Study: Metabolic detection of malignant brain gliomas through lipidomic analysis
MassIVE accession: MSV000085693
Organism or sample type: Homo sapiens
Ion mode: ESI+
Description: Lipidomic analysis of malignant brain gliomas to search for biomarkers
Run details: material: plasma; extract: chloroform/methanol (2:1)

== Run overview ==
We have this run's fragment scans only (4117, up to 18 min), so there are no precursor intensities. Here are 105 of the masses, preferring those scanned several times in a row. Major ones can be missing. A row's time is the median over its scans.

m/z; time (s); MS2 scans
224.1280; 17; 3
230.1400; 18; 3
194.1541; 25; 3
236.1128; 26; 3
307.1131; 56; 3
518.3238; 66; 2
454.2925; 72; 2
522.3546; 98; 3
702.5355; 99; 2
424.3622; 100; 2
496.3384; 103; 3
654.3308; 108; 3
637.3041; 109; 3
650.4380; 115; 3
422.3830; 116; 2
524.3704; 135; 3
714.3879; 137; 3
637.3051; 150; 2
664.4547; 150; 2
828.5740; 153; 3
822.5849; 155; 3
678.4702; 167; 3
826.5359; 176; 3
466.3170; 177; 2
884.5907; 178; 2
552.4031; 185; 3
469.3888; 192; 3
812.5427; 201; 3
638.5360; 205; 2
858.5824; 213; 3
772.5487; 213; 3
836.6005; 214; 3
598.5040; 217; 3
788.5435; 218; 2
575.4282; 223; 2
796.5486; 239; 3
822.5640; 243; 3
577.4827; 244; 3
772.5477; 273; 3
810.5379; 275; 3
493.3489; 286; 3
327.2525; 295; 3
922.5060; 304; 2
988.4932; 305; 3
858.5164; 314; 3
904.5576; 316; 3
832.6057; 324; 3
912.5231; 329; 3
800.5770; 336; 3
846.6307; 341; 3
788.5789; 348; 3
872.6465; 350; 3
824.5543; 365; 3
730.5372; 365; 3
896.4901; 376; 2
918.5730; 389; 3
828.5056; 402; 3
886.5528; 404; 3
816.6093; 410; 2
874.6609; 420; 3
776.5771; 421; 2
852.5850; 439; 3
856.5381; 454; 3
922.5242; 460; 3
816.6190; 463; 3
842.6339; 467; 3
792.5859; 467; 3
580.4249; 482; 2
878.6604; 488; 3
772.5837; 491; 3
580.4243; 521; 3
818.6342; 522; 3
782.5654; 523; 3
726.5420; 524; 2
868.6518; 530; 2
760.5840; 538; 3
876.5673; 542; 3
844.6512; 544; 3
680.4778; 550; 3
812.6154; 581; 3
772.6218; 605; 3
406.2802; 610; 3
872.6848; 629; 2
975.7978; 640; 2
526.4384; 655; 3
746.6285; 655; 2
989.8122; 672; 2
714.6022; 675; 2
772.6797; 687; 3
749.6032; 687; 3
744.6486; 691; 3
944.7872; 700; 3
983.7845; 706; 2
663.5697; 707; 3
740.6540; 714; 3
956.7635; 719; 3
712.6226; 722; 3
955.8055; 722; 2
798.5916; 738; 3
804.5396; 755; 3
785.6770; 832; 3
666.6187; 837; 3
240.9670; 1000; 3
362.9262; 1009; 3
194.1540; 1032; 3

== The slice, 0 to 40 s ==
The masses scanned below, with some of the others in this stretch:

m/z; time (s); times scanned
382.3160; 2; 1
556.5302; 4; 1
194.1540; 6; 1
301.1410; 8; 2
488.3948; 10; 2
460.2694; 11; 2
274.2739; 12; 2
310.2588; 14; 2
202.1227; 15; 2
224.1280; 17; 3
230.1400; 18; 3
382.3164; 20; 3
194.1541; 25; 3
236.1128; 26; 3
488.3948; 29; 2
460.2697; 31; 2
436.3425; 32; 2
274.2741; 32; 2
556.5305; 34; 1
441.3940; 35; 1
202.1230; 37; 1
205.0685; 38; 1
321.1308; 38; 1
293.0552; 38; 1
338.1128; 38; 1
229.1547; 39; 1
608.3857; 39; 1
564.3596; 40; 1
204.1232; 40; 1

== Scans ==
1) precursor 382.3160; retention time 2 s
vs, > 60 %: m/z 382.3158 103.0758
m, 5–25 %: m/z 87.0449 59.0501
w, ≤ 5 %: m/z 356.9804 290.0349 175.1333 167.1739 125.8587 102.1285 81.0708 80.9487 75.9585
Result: By mass alone: 103.0758 C5H11O2+, 102.1285 C6H16N+, 87.0449 C4H7O2+, 59.0501 C3H7O+.

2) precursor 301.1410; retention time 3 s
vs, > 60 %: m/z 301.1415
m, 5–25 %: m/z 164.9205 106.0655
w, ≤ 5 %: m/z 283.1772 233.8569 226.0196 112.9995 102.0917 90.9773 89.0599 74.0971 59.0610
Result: By mass alone: 106.0655 C7H8N+, 89.0599 C4H9O2+, 74.0971 C4H12N+, 59.0610 C2H7N2+.

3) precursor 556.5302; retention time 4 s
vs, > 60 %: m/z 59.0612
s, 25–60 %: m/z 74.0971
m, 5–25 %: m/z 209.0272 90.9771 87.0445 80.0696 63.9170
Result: By mass alone: 87.0445 C4H7O2+, 74.0971 C4H12N+, 59.0612 C2H7N2+.

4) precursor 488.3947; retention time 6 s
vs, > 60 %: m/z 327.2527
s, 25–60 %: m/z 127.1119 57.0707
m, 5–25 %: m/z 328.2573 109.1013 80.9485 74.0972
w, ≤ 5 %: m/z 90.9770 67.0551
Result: Best ion formula, uncertain: C27H54NO6+.
Peaks: 327.2527: C19H35O4+ | 127.1119: C8H15O+ | 109.1013: C8H13+ | 57.0707: C4H9+

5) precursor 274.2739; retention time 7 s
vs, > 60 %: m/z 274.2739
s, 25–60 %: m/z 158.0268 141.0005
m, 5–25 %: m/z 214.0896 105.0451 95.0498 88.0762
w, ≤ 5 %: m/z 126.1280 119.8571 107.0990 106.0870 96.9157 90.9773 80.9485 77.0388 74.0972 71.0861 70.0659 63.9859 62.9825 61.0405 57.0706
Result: Composition C16H36NO2+; not identified further.

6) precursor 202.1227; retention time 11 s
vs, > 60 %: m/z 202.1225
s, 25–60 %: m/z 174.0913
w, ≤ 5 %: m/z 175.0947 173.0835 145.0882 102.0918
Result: Tentatively 6-ethoxy-2,4-dimethylquinoline, CCOc1ccc2nc(C)cc(C)c2c1 (C13H15NO, [M+H]+).
Peaks: 202.1225: C13H16NO+ precursor | 174.0913: C11H12NO+ (C2H4 lost)
Possible structures for C13H15NO [M+H]+ (probability): 6-ethoxy-2,4-dimethylquinoline, CCOc1ccc2nc(C)cc(C)c2c1 67% | other 33%

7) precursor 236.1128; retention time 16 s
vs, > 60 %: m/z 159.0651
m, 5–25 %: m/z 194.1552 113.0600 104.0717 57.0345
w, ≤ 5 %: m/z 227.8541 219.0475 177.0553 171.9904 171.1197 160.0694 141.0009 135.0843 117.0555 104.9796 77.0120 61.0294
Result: Likely triacetin, CC(=O)OCC(COC(C)=O)OC(C)=O or a close isomer (C9H14O6, [M+NH4]+).
Peaks: 159.0651: C7H11O4+ (C2H7NO2 lost) | 113.0600: C6H9O2+ | 57.0345: C3H5O+
Possible structures for C9H14O6 [M+NH4]+ (probability): triacetin, CC(=O)OCC(COC(C)=O)OC(C)=O 42% | 1,1-diacetyloxypropan-2-yl acetate, CC(=O)OC(C)C(OC(C)=O)OC(C)=O 4% | other 54%

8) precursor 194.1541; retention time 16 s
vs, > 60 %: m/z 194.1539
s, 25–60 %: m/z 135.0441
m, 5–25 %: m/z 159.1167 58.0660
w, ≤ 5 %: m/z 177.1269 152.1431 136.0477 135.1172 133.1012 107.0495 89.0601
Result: C12H20NO+; most likely C12H19NO as [M+H]+. No structure assigned.

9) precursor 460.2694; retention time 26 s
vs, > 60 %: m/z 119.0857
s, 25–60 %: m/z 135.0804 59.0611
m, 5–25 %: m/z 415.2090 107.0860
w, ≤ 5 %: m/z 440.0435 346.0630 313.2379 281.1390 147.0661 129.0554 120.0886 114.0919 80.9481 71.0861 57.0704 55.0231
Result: By mass alone: 119.0857 C9H11+, 107.0860 C8H11+, 59.0611 C2H7N2+. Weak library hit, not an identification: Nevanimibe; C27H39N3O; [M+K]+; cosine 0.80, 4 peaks.

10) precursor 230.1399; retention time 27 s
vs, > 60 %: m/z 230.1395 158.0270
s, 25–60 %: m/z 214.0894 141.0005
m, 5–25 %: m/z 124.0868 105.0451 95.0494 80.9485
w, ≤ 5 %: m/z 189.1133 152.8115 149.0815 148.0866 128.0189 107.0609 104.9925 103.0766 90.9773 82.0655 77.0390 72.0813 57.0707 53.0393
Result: Best ion formula, uncertain: C12H16N5+. The call may need more than this one scan. Much of the strong signal is not assigned to this ion.

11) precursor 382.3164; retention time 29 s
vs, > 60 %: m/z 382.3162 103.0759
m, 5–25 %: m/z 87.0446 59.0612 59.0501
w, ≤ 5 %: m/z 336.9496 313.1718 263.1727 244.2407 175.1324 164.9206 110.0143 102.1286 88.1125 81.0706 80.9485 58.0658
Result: By mass alone: 103.0759 C5H11O2+, 102.1286 C6H16N+, 88.1125 C5H14N+, 87.0446 C4H7O2+, 81.0706 C6H9+, 59.0612 C2H7N2+, 59.0501 C3H7O+, 58.0658 C3H8N+. Candidate ion formulas, none certain: C20H40N5O2+, score 0.32.

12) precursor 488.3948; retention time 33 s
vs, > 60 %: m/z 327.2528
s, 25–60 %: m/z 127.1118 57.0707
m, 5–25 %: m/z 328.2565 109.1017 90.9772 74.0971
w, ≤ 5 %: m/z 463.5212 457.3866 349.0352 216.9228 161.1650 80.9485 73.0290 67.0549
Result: Best ion formula, uncertain: C27H54NO6+.
Peaks: 327.2528: C19H35O4+ | 127.1118: C8H15O+ | 109.1017: C8H13+ | 57.0707: C4H9+

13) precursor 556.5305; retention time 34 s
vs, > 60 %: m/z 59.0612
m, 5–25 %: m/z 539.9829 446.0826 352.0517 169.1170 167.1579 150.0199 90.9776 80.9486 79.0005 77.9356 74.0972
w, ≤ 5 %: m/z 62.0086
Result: By mass alone: 74.0972 C4H12N+, 59.0612 C2H7N2+.

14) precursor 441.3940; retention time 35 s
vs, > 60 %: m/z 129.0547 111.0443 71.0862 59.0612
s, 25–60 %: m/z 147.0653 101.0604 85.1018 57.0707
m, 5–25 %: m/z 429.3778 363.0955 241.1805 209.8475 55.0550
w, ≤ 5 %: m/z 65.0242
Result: C27H53O4+; most likely C27H52O4 as [M+H]+. No structure assigned. Likely class: Fatty Acyls.
Peaks: 241.1805: C14H25O3+ | 147.0653: C6H11O4+ | 129.0547: C6H9O3+ | 111.0443: C6H7O2+ | 101.0604: C5H9O2+ | 85.1018: C6H13+ | 71.0862: C5H11+ | 65.0242: CH5O3+ | 57.0707: C4H9+ | 55.0550: C4H7+
Possible structures for C27H52O4 [M+H]+ (probability): CCCCCCCCCCCCCOC(=O)CCCCC(=O)OCCCCCCCC (in silico) 14% | other 86%

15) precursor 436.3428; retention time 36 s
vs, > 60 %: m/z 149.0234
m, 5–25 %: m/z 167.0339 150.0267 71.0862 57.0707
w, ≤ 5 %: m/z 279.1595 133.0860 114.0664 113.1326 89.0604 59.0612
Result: C26H46NO4+; most likely C26H42O4 as [M+NH4]+. No structure assigned. Likely class: Benzene and substituted derivatives.
Peaks: 167.0339: C8H7O4+ | 149.0234: C8H5O3+ | 71.0862: C5H11+ | 57.0707: C4H9+
Possible structures for C26H42O4 [M+NH4]+ (probability): Dinonyl phthalate, CCCCCCCCCOC(=O)c1ccccc1C(=O)OCCCCCCCCC 11% | Octyl decyl phthalate, CCCCCCCCCCOC(=O)c1ccccc1C(=O)OCCCCCCCC 5% | 1-O-heptyl 2-O-undecyl benzene-1,2-dicarboxylate, CCCCCCCCCCCOC(=O)c1ccccc1C(=O)OCCCCCCC 4% | bis(2-ethylheptyl) benzene-1,2-dicarboxylate, CCCCCC(CC)COC(=O)c1ccccc1C(=O)OCC(CC)CCCCC 3% | other 77%

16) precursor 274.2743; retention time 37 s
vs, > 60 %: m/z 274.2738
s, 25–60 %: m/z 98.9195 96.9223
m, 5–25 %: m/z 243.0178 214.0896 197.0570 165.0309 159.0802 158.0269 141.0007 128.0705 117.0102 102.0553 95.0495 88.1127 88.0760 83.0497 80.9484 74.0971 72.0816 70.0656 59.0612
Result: Composition C16H36NO2+; not identified further. A better scan would help confirm this. Much of the strong signal is not assigned to this ion.

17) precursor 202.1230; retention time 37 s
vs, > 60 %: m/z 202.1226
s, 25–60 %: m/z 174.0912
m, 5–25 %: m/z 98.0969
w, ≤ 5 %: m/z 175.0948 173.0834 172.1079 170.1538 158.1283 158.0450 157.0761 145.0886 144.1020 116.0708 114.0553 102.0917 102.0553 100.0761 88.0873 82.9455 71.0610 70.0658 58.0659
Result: C13H16NO+; most likely C13H15NO as [M+H]+. No structure assigned. Likely class: Quinolines and derivatives.
Peaks: 202.1226: C13H16NO+ precursor | 174.0912: C11H12NO+ (C2H4 lost) | 102.0917: C5H12NO+ | 100.0761: C5H10NO+ | 98.0969: C6H12N+ | 70.0658: C4H8N+ | 58.0659: C3H8N+
Possible structures for C13H15NO [M+H]+ (probability): 6-ethoxy-2,4-dimethylquinoline, CCOc1ccc2nc(C)cc(C)c2c1 30% | other 70%

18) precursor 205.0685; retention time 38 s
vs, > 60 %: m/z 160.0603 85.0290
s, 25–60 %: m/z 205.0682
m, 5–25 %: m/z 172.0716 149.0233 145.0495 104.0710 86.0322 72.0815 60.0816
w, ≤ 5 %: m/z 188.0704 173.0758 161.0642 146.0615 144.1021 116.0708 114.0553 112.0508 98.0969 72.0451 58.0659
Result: Likely Mannitol, OCC(O)C(O)C(O)C(O)CO or a close isomer (C6H14O6, [M+Na]+). Likely class: Organooxygen compounds. A better scan would help confirm this.
Peaks: 205.0682: C6H14NaO6+ precursor | 145.0495: C6H9O4+ | 85.0290: C4H5O2+

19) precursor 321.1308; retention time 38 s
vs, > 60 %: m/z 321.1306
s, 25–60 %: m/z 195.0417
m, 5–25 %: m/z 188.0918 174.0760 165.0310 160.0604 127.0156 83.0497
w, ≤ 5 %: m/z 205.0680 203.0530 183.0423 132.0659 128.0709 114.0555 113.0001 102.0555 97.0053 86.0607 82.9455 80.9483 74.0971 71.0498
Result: By mass alone: 132.0659 C5H10NO3+, 114.0555 C5H8NO2+, 102.0555 C4H8NO2+, 86.0607 C4H8NO+, 83.0497 C5H7O+, 74.0971 C4H12N+, 71.0498 C4H7O+.

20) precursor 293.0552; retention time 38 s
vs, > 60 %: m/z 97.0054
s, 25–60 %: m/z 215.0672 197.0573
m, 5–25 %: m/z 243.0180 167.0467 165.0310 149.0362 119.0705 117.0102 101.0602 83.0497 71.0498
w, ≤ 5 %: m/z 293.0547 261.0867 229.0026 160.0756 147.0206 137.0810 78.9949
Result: C7H19O8P2+; most likely C7H18O8P2 as [M+H]+. No structure assigned. A better scan would help confirm this.
Peaks: 293.0547: C7H19O8P2+ precursor | 243.0180: C6H13O6P2+ | 197.0573: C6H14O5P+ (CH5O3P lost) | 167.0467: C5H12O4P+ | 165.0310: C5H10O4P+ | 149.0362: C5H10O3P+ | 119.0705: C5H11O3+ | 101.0602: C5H9O2+ | 97.0054: CH6O3P+ | 83.0497: C5H7O+ | 71.0498: C4H7O+
Possible structures for C7H18O8P2 [M+H]+ (probability): CP(=O)(O)OCC(CO)(CO)COP(C)(=O)O 37% | other 63%

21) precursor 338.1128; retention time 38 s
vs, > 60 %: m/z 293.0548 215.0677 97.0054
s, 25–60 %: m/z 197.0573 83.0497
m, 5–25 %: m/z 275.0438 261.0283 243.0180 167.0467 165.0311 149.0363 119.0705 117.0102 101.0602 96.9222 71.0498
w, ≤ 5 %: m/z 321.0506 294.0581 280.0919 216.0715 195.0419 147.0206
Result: By mass alone: 119.0705 C5H11O3+, 101.0602 C5H9O2+, 83.0497 C5H7O+, 71.0498 C4H7O+.

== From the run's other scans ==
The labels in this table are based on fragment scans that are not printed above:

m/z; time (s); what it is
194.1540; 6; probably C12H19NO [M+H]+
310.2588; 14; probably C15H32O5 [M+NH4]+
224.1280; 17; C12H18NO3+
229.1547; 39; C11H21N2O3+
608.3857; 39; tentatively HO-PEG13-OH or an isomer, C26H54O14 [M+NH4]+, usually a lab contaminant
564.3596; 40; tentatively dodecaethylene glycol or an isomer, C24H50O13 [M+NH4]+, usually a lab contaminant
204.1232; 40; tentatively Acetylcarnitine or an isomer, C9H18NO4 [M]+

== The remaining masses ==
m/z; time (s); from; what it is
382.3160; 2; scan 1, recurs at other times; unlabelled (perhaps background, or a peak's tail)
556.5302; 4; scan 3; unlabelled
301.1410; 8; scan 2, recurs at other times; unlabelled (perhaps background, or a peak's tail)
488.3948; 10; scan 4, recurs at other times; tentatively C27H54NO6+ (perhaps background, or a peak's tail)
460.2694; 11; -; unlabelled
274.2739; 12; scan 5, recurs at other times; probably C16H36NO2+ (perhaps background, or a peak's tail)
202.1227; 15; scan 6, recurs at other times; tentatively 6-ethoxy-2,4-dimethylquinoline, C13H15NO [M+H]+ (perhaps background, or a peak's tail)
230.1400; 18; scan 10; tentatively C12H16N5+ (the spectrum may be mixed)
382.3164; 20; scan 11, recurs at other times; unlabelled (perhaps background, or a peak's tail)
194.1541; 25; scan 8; probably C12H19NO [M+H]+
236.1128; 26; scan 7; likely triacetin or an isomer, C9H14O6 [M+NH4]+
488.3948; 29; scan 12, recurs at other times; tentatively C27H54NO6+ (perhaps background, or a peak's tail)
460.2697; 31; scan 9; unlabelled
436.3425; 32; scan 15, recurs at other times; probably C26H42O4 [M+NH4]+ (perhaps background, or a peak's tail)
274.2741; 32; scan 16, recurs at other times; probably C16H36NO2+ (the spectrum may be mixed) (perhaps background, or a peak's tail)
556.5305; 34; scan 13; unlabelled
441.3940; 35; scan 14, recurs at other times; probably C27H52O4 [M+H]+ (perhaps background, or a peak's tail)
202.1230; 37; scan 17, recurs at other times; probably C13H15NO [M+H]+ (perhaps background, or a peak's tail)
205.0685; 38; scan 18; likely Mannitol or an isomer, C6H14O6 [M+Na]+
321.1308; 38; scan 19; unlabelled
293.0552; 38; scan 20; probably C7H18O8P2 [M+H]+
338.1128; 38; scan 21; unlabelled